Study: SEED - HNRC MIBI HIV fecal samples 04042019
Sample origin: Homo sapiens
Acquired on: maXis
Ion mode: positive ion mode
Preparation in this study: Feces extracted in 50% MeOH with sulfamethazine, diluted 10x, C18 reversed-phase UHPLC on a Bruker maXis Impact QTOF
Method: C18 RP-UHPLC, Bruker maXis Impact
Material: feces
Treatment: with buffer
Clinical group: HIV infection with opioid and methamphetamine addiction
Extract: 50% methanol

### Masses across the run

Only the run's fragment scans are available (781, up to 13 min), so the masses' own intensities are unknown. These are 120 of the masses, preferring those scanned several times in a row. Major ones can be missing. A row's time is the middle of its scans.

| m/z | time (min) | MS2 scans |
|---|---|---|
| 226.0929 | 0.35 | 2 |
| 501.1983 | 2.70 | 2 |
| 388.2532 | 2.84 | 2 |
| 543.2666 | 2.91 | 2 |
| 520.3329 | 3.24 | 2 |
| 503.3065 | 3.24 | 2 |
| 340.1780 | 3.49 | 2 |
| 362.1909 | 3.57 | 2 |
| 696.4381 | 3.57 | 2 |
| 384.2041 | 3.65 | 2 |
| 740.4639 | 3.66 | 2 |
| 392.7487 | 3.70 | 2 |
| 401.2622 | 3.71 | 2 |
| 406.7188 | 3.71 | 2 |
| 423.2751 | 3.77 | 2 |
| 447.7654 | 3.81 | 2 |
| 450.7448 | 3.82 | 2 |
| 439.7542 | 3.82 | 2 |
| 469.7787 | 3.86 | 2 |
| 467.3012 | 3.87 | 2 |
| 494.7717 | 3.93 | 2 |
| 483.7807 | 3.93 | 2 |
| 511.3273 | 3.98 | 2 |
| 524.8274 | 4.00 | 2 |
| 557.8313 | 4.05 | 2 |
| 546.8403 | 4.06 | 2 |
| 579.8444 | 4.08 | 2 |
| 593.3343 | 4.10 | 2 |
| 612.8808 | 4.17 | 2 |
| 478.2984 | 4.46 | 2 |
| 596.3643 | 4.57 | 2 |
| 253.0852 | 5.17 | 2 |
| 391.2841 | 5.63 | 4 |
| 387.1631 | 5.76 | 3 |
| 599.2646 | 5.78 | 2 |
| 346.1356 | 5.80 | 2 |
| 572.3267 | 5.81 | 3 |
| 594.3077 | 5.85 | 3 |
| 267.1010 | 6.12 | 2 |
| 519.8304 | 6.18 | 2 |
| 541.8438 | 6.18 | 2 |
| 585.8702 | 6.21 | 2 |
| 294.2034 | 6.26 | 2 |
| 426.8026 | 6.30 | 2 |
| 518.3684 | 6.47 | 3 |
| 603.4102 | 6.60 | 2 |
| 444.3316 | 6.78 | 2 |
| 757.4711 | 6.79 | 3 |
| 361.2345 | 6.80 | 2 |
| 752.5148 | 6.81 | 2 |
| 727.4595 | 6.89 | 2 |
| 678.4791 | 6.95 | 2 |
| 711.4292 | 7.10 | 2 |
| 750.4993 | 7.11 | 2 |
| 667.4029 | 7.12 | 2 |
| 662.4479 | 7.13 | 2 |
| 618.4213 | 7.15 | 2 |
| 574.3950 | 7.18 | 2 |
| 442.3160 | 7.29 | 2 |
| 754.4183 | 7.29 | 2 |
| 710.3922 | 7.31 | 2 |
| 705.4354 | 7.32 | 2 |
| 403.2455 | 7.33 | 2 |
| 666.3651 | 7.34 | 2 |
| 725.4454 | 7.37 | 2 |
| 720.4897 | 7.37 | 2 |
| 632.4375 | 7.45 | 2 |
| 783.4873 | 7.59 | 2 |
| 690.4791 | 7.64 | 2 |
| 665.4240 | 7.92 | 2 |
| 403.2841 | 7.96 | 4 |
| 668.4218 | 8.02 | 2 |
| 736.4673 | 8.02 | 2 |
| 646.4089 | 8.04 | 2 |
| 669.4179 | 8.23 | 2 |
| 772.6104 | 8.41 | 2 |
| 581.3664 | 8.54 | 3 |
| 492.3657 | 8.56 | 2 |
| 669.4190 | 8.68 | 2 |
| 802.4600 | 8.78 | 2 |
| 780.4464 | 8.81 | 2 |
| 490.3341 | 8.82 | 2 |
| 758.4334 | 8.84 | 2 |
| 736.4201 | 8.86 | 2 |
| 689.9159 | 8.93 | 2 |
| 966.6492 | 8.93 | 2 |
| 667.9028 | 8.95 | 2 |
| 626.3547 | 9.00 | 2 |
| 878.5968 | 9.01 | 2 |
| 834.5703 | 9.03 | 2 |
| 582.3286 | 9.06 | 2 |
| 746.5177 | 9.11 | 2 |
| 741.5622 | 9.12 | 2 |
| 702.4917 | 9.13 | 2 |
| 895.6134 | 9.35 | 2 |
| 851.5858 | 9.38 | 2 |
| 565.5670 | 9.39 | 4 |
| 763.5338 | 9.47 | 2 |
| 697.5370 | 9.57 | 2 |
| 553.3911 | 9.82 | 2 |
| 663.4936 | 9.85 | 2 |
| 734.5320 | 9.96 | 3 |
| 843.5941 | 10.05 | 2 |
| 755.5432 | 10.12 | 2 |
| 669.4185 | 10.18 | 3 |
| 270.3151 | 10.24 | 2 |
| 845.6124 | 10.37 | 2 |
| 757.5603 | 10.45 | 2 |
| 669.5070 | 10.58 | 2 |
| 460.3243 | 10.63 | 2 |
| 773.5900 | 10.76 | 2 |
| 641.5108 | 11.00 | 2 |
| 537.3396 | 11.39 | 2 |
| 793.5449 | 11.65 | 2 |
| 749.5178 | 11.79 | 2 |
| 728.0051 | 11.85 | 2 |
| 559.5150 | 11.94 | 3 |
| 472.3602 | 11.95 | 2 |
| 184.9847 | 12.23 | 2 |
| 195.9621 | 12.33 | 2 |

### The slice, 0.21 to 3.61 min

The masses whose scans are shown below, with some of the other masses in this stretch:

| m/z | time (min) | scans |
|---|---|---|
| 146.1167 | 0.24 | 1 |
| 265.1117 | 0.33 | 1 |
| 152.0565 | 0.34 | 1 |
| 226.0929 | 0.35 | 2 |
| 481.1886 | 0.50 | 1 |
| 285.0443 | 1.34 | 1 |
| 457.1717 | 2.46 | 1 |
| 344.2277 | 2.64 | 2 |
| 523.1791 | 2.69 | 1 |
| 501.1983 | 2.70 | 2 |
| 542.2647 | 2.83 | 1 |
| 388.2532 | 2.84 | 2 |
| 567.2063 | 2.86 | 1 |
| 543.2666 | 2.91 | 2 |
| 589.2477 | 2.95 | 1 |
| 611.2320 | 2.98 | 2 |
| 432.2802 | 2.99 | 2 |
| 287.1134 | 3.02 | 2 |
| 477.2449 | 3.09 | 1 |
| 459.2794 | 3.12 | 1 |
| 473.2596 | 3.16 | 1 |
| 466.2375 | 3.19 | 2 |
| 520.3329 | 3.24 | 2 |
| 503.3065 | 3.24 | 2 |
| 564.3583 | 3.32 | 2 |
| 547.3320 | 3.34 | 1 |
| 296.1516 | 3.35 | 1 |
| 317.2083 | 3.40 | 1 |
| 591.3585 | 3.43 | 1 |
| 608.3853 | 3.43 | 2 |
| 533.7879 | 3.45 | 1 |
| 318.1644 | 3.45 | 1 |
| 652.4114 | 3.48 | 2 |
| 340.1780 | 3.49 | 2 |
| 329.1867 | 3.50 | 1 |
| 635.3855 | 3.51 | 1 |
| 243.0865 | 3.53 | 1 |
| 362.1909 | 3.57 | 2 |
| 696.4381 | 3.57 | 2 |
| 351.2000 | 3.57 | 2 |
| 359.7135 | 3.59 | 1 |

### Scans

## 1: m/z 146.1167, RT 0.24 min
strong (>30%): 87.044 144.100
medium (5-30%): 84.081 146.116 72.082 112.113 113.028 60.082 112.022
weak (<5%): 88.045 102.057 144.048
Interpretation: Ion formula probably C7H16NO2+. This scan alone may not settle the call.

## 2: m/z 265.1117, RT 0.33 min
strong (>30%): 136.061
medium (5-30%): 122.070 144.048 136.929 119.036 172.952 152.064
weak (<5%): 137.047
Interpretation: Ion formula C12H17N4OS+; adduct and structure open. This scan alone may not settle the call. Some main peaks are unassigned, so the spectrum may be mixed.

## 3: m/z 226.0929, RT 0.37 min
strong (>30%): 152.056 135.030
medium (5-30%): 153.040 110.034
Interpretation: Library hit: Acyclovir; C8H11N5O3; [M+H]+; n1(COCCO)cnc2c(=O)[nH]c(N)nc21. (Organoheterocyclic compounds > Imidazopyrimidines)

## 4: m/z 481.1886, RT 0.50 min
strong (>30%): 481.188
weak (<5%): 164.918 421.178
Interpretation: Ion formula C18H34NaO13+; adduct and structure open. This scan alone may not settle the call.

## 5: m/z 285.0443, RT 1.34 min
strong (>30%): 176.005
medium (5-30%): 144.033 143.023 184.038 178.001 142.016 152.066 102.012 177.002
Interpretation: [M+H]+ of C6H8N10S2; best candidate, uncertain: Nc1nc(N)nc(SSc2nc(N)nc(N)n2)n1.
Chance of each structure for C6H8N10S2 [M+H]+: Nc1nc(N)nc(SSc2nc(N)nc(N)n2)n1: 0.60 | Nc1nc(N=CSSC=Nc2n[nH]c(N)n2)n[nH]1 (in silico): 0.04 | other: 0.36

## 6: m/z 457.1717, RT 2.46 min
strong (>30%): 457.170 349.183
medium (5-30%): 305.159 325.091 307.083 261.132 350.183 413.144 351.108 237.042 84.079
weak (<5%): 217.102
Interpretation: Unassigned.

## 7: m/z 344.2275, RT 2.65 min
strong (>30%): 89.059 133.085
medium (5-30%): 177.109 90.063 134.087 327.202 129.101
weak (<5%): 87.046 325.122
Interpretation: [M+NH4]+ of C14H30O8: heptaethylene glycol, OCCOCCOCCOCCOCCOCCOCCO. Class: Organooxygen compounds.
Chance of each structure for C14H30O8 [M+NH4]+: heptaethylene glycol, OCCOCCOCCOCCOCCOCCOCCO: 0.95 | other: 0.05

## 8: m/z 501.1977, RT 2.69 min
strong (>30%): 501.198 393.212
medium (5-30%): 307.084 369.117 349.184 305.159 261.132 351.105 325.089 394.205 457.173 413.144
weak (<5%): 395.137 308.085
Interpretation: Candidate ion formulas, none certain: C24H29N4O8+, score 0.13.

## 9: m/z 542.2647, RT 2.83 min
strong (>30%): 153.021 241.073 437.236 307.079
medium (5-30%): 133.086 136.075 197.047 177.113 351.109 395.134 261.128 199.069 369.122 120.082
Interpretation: Low-mass fragments fit 133.086 C6H13O3+. Commonly read as 133.086 (polyethylene glycol unit), though other structures fit.

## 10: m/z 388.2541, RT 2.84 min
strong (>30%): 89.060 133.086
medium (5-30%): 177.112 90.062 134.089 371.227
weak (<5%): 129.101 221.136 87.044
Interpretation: Fragment formulas: 371.227 C16H35O9+, 177.112 C8H17O4+, 133.086 C6H13O3+, 89.060 C4H9O2+. [M+NH4]+ of C16H34O9, probably Octaethylene glycol, OCCOCCOCCOCCOCCOCCOCCOCCO. Class: Organooxygen compounds.
Chance of each structure for C16H34O9 [M+NH4]+: Octaethylene glycol, OCCOCCOCCOCCOCCOCCOCCOCCO: 0.87 | other: 0.13

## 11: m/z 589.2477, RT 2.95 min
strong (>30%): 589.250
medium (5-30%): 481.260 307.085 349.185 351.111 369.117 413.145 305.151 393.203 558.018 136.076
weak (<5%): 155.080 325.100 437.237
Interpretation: Low-mass fragments fit 136.076 C8H10NO+. Commonly read as 136.076 (tyrosine immonium), though other structures fit.

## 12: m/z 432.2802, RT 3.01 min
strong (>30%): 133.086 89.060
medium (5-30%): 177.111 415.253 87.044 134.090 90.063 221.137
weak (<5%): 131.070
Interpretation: [M+NH4]+ of C18H38O10, probably Nonaethylene glycol, OCCOCCOCCOCCOCCOCCOCCOCCOCCO. Class: Organooxygen compounds.
Chance of each structure for C18H38O10 [M+NH4]+: Nonaethylene glycol, OCCOCCOCCOCCOCCOCCOCCOCCOCCO: 0.88 | other: 0.12

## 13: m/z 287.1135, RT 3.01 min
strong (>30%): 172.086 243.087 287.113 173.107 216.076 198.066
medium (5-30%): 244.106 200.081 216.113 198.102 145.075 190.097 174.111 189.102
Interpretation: Assigned product ions: 243.087 C12H11N4O2+, 172.086 C10H10N3+. Ion formula C14H15N4O3+; adduct and structure open. Class: Pteridines and derivatives.

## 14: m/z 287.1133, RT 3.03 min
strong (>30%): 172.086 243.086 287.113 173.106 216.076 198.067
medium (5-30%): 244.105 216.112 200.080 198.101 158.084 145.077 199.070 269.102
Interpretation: Ion formula C14H15N4O3+; adduct and structure open. Class: Pteridines and derivatives.

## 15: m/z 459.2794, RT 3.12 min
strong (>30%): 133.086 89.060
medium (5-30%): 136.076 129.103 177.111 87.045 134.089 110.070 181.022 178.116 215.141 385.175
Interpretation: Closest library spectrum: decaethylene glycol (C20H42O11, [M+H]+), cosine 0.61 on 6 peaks; too weak to name it. Low-mass fragments fit 136.076 C8H10NO+, 133.086 C6H13O3+, 89.060 C4H9O2+. Commonly read as 136.076 (tyrosine immonium), 133.086 (polyethylene glycol unit), 89.060 (polyethylene glycol unit), though other structures fit.

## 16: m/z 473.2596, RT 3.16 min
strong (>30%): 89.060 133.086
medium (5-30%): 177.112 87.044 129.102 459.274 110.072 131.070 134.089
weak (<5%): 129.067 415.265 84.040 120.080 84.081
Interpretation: Ion C20H41O12+, likely [M+H]+ of C20H40O12; structure open.

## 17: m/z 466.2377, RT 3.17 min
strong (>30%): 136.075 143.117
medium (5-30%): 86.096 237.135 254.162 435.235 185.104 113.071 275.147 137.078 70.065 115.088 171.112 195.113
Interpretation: Low-mass fragments fit 143.117 C7H15N2O+, 113.071 C5H9N2O+, 86.096 C5H12N+, 70.065 C4H8N+. Commonly read as 86.096 (leucine or isoleucine immonium), though other structures fit.

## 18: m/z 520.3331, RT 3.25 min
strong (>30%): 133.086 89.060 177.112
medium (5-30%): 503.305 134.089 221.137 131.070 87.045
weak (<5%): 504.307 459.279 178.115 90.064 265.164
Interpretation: Fragments: 503.305 C22H47O12+, 221.137 C10H21O5+, 177.112 C8H17O4+, 133.086 C6H13O3+, 131.070 C6H11O3+, 89.060 C4H9O2+. Putatively undecaethylene glycol (C22H46O12, [M+NH4]+): OCCOCCOCCOCCOCCOCCOCCOCCOCCOCCOCCO. (Organooxygen compounds)

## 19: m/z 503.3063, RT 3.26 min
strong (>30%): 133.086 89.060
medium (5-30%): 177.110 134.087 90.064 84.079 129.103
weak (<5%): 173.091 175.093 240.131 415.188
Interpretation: Elutes with scan 18, and together they fit one molecule, C22H46O12, as [M+NH4]+ there and [M+H]+ here. C22H46O12, seen as [M+H]+. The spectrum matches undecaethylene glycol, OCCOCCOCCOCCOCCOCCOCCOCCOCCOCCOCCO (MSI level 2). Compound class: Organic oxygen compounds / Organooxygen compounds.

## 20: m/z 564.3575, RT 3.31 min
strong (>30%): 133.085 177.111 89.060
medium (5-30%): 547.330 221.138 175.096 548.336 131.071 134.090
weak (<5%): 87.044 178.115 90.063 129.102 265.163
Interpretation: Fragments: 547.330 C24H51O13+, 221.138 C10H21O5+, 177.111 C8H17O4+, 175.096 C8H15O4+, 133.085 C6H13O3+, 89.060 C4H9O2+. C24H50O13, [M+NH4]+: dodecaethylene glycol or an isomer (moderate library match). OCCOCCOCCOCCOCCOCCOCCOCCOCCOCCOCCOCCO. Belongs to Organic oxygen compounds > Organooxygen compounds.

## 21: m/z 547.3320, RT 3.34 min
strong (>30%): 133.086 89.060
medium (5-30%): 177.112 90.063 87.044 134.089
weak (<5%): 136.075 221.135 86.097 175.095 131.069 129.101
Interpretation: Elutes with scan 20, and together they fit one molecule, C24H50O13, as [M+NH4]+ there and [M+H]+ here. [M+H]+ of C24H50O13, probably dodecaethylene glycol, OCCOCCOCCOCCOCCOCCOCCOCCOCCOCCOCCOCCO. This scan alone may not settle the call.
Chance of each structure for C24H50O13 [M+H]+: dodecaethylene glycol, OCCOCCOCCOCCOCCOCCOCCOCCOCCOCCOCCOCCO: 0.76 | OCCOCCOCCOCCOCCOCCCCOCCOCCOCCOCCOCCOO: 0.08 | other: 0.16

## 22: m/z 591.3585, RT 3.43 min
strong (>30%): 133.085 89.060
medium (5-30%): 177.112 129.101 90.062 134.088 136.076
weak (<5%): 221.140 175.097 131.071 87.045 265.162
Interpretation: Putatively HO-PEG13-OH (C26H54O14, [M+H]+): OCCOCCOCCOCCOCCOCCOCCOCCOCCOCCOCCOCCOCCO

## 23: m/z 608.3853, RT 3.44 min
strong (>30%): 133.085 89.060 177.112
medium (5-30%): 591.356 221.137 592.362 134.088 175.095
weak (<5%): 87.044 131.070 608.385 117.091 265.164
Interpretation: Elutes with scan 22, and together they fit one molecule, C26H54O14, as [M+H]+ there and [M+NH4]+ here. Level 3: C26H54O14 | [M+NH4]+ | HO-PEG13-OH or isomer | OCCOCCOCCOCCOCCOCCOCCOCCOCCOCCOCCOCCOCCO

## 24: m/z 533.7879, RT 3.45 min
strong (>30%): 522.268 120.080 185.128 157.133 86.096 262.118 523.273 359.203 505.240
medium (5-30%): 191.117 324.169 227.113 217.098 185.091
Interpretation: Low-mass fragments fit 157.133 C8H17N2O+, 120.080 C8H10N+, 86.096 C5H12N+. Commonly read as 120.080 (phenylalanine immonium), 86.096 (leucine or isoleucine immonium), though other structures fit.

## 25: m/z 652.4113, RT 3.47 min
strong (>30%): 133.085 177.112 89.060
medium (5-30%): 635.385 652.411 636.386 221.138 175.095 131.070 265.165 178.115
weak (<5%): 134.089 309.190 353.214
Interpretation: [M+NH4]+ of C28H58O15. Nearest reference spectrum HO-PEG14-OH, OCCOCCOCCOCCOCCOCCOCCOCCOCCOCCOCCOCCOCCOCCO; the fit is partial, so an isomer is as likely.

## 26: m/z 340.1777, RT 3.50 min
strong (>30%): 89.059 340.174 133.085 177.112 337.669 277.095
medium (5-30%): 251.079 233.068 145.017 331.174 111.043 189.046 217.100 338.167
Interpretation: Low-mass fragments fit 133.085 C6H13O3+, 89.059 C4H9O2+. Commonly read as 133.085 (polyethylene glycol unit), 89.059 (polyethylene glycol unit), though other structures fit.

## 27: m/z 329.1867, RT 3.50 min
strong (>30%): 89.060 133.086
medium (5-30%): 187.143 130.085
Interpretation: Ion C19H25N2O3+, likely [M+H]+ of C19H24N2O3; structure open. This scan alone may not settle the call.
Chance of each structure for C19H24N2O3 [M+H]+: COc1ccc(OCC(=O)NCCc2ccc(N(C)C)cc2)cc1: 0.09 | COc1ccccc1OCC(=O)NCCc1ccc(N(C)C)cc1: 0.03 | other: 0.88

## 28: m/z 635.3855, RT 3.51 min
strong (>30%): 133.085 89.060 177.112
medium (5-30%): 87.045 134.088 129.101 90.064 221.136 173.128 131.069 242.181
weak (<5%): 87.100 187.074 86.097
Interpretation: Appears at about the same time as scan 25, and the two masses fit one molecule, C28H58O15, as [M+NH4]+ there and [M+H]+ here. [M+H]+ of C28H58O15, probably HO-PEG14-OH, OCCOCCOCCOCCOCCOCCOCCOCCOCCOCCOCCOCCOCCOCCO. Class: Organooxygen compounds.
Chance of each structure for C28H58O15 [M+H]+: HO-PEG14-OH, OCCOCCOCCOCCOCCOCCOCCOCCOCCOCCOCCOCCOCCOCCO: 0.81 | other: 0.19

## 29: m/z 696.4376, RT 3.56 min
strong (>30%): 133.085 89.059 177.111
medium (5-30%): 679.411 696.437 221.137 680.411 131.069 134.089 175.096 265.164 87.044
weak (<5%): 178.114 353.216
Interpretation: Peaks explained: 679.411 C30H63O16+, 177.111 C8H17O4+, 133.085 C6H13O3+, 89.059 C4H9O2+. [M+NH4]+ of C30H62O16, probably HO-PEG15-OH, OCCOCCOCCOCCOCCOCCOCCOCCOCCOCCOCCOCCOCCOCCOCCO. Class: Organooxygen compounds.
Chance of each structure for C30H62O16 [M+NH4]+: HO-PEG15-OH, OCCOCCOCCOCCOCCOCCOCCOCCOCCOCCOCCOCCOCCOCCOCCO: 0.76 | other: 0.24

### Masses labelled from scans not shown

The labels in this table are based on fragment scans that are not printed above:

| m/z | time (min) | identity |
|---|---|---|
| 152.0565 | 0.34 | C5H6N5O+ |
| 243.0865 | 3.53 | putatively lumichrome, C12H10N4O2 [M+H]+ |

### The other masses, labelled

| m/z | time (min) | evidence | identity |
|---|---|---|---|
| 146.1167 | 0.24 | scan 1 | tentatively C7H16NO2+ |
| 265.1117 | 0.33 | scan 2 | probably C12H17N4OS+ (the spectrum may be mixed) |
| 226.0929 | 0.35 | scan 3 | putatively Acyclovir, C8H11N5O3 [M+H]+ |
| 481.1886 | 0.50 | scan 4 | probably C18H34NaO13+ |
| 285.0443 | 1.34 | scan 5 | tentatively Nc1nc(N)nc(SSc2nc(N)nc(N)n2)n1, C6H8N10S2 [M+H]+ |
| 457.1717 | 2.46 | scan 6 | unassigned |
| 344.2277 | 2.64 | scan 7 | heptaethylene glycol, C14H30O8 [M+NH4]+, usually a lab contaminant |
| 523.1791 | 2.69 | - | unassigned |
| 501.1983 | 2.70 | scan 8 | unassigned |
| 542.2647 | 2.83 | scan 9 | unassigned |
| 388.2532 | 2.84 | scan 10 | likely Octaethylene glycol, C16H34O9 [M+NH4]+, usually a lab contaminant |
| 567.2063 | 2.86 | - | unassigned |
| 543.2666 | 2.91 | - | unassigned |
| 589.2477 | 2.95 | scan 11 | unassigned |
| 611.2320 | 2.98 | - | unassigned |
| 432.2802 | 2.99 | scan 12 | likely Nonaethylene glycol, C18H38O10 [M+NH4]+, usually a lab contaminant |
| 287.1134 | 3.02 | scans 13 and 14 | C14H15N4O3+ |
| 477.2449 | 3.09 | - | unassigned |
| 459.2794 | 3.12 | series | probably an ethoxylated polymer, one of a series with steps of C2H4O |
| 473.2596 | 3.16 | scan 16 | probably C20H40O12 [M+H]+ |
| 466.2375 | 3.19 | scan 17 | unassigned |
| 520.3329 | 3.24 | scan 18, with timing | probably [M+NH4]+ of the molecule that gives 503.3065 (putatively undecaethylene glycol), usually a lab contaminant |
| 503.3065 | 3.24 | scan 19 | putatively undecaethylene glycol, C22H46O12 [M+H]+, usually a lab contaminant |
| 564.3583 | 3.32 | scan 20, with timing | probably [M+NH4]+ of the molecule that gives 547.3320 (likely dodecaethylene glycol), usually a lab contaminant |
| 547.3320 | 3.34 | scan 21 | likely dodecaethylene glycol, C24H50O13 [M+H]+, usually a lab contaminant |
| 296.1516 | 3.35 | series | probably an ethoxylated polymer, one of a series with steps of C2H4O |
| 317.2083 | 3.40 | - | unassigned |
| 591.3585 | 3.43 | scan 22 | putatively HO-PEG13-OH, C26H54O14 [M+H]+, usually a lab contaminant |
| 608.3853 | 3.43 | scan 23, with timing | probably [M+NH4]+ of the molecule that gives 591.3585 (putatively HO-PEG13-OH), usually a lab contaminant |
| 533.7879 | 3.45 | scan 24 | unassigned |
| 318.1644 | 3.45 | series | probably an ethoxylated polymer, one of a series with steps of C2H4O |
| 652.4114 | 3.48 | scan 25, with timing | probably [M+NH4]+ of the molecule that gives 635.3855 (likely HO-PEG14-OH), usually a lab contaminant |
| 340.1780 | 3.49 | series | probably an ethoxylated polymer, one of a series with steps of C2H4O |
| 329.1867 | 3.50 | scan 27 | probably C19H24N2O3 [M+H]+ |
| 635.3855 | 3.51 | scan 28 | likely HO-PEG14-OH, C28H58O15 [M+H]+, usually a lab contaminant |
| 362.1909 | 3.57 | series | probably an ethoxylated polymer, one of a series with steps of C2H4O |
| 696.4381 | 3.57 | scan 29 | likely HO-PEG15-OH, C30H62O16 [M+NH4]+, usually a lab contaminant |
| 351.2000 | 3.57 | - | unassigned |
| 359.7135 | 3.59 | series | probably an ethoxylated polymer, one of a series with steps of C2H4O |

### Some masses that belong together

- At 3.24 min, 2 masses probably come from one molecule, putatively undecaethylene glycol (C22H46O12), usually a lab contaminant: 503.3065 [M+H]+ and 520.3329 [M+NH4]+.
- At 3.34 min, 2 masses probably come from one molecule, likely dodecaethylene glycol (C24H50O13), usually a lab contaminant: 547.3320 [M+H]+ and 564.3583 [M+NH4]+.
- At 3.43 min, 2 masses probably come from one molecule, putatively HO-PEG13-OH (C26H54O14), usually a lab contaminant: 591.3585 [M+H]+ and 608.3853 [M+NH4]+.
- At 3.51 min, 2 masses probably come from one molecule, likely HO-PEG14-OH (C28H58O15), usually a lab contaminant: 635.3855 [M+H]+ and 652.4114 [M+NH4]+.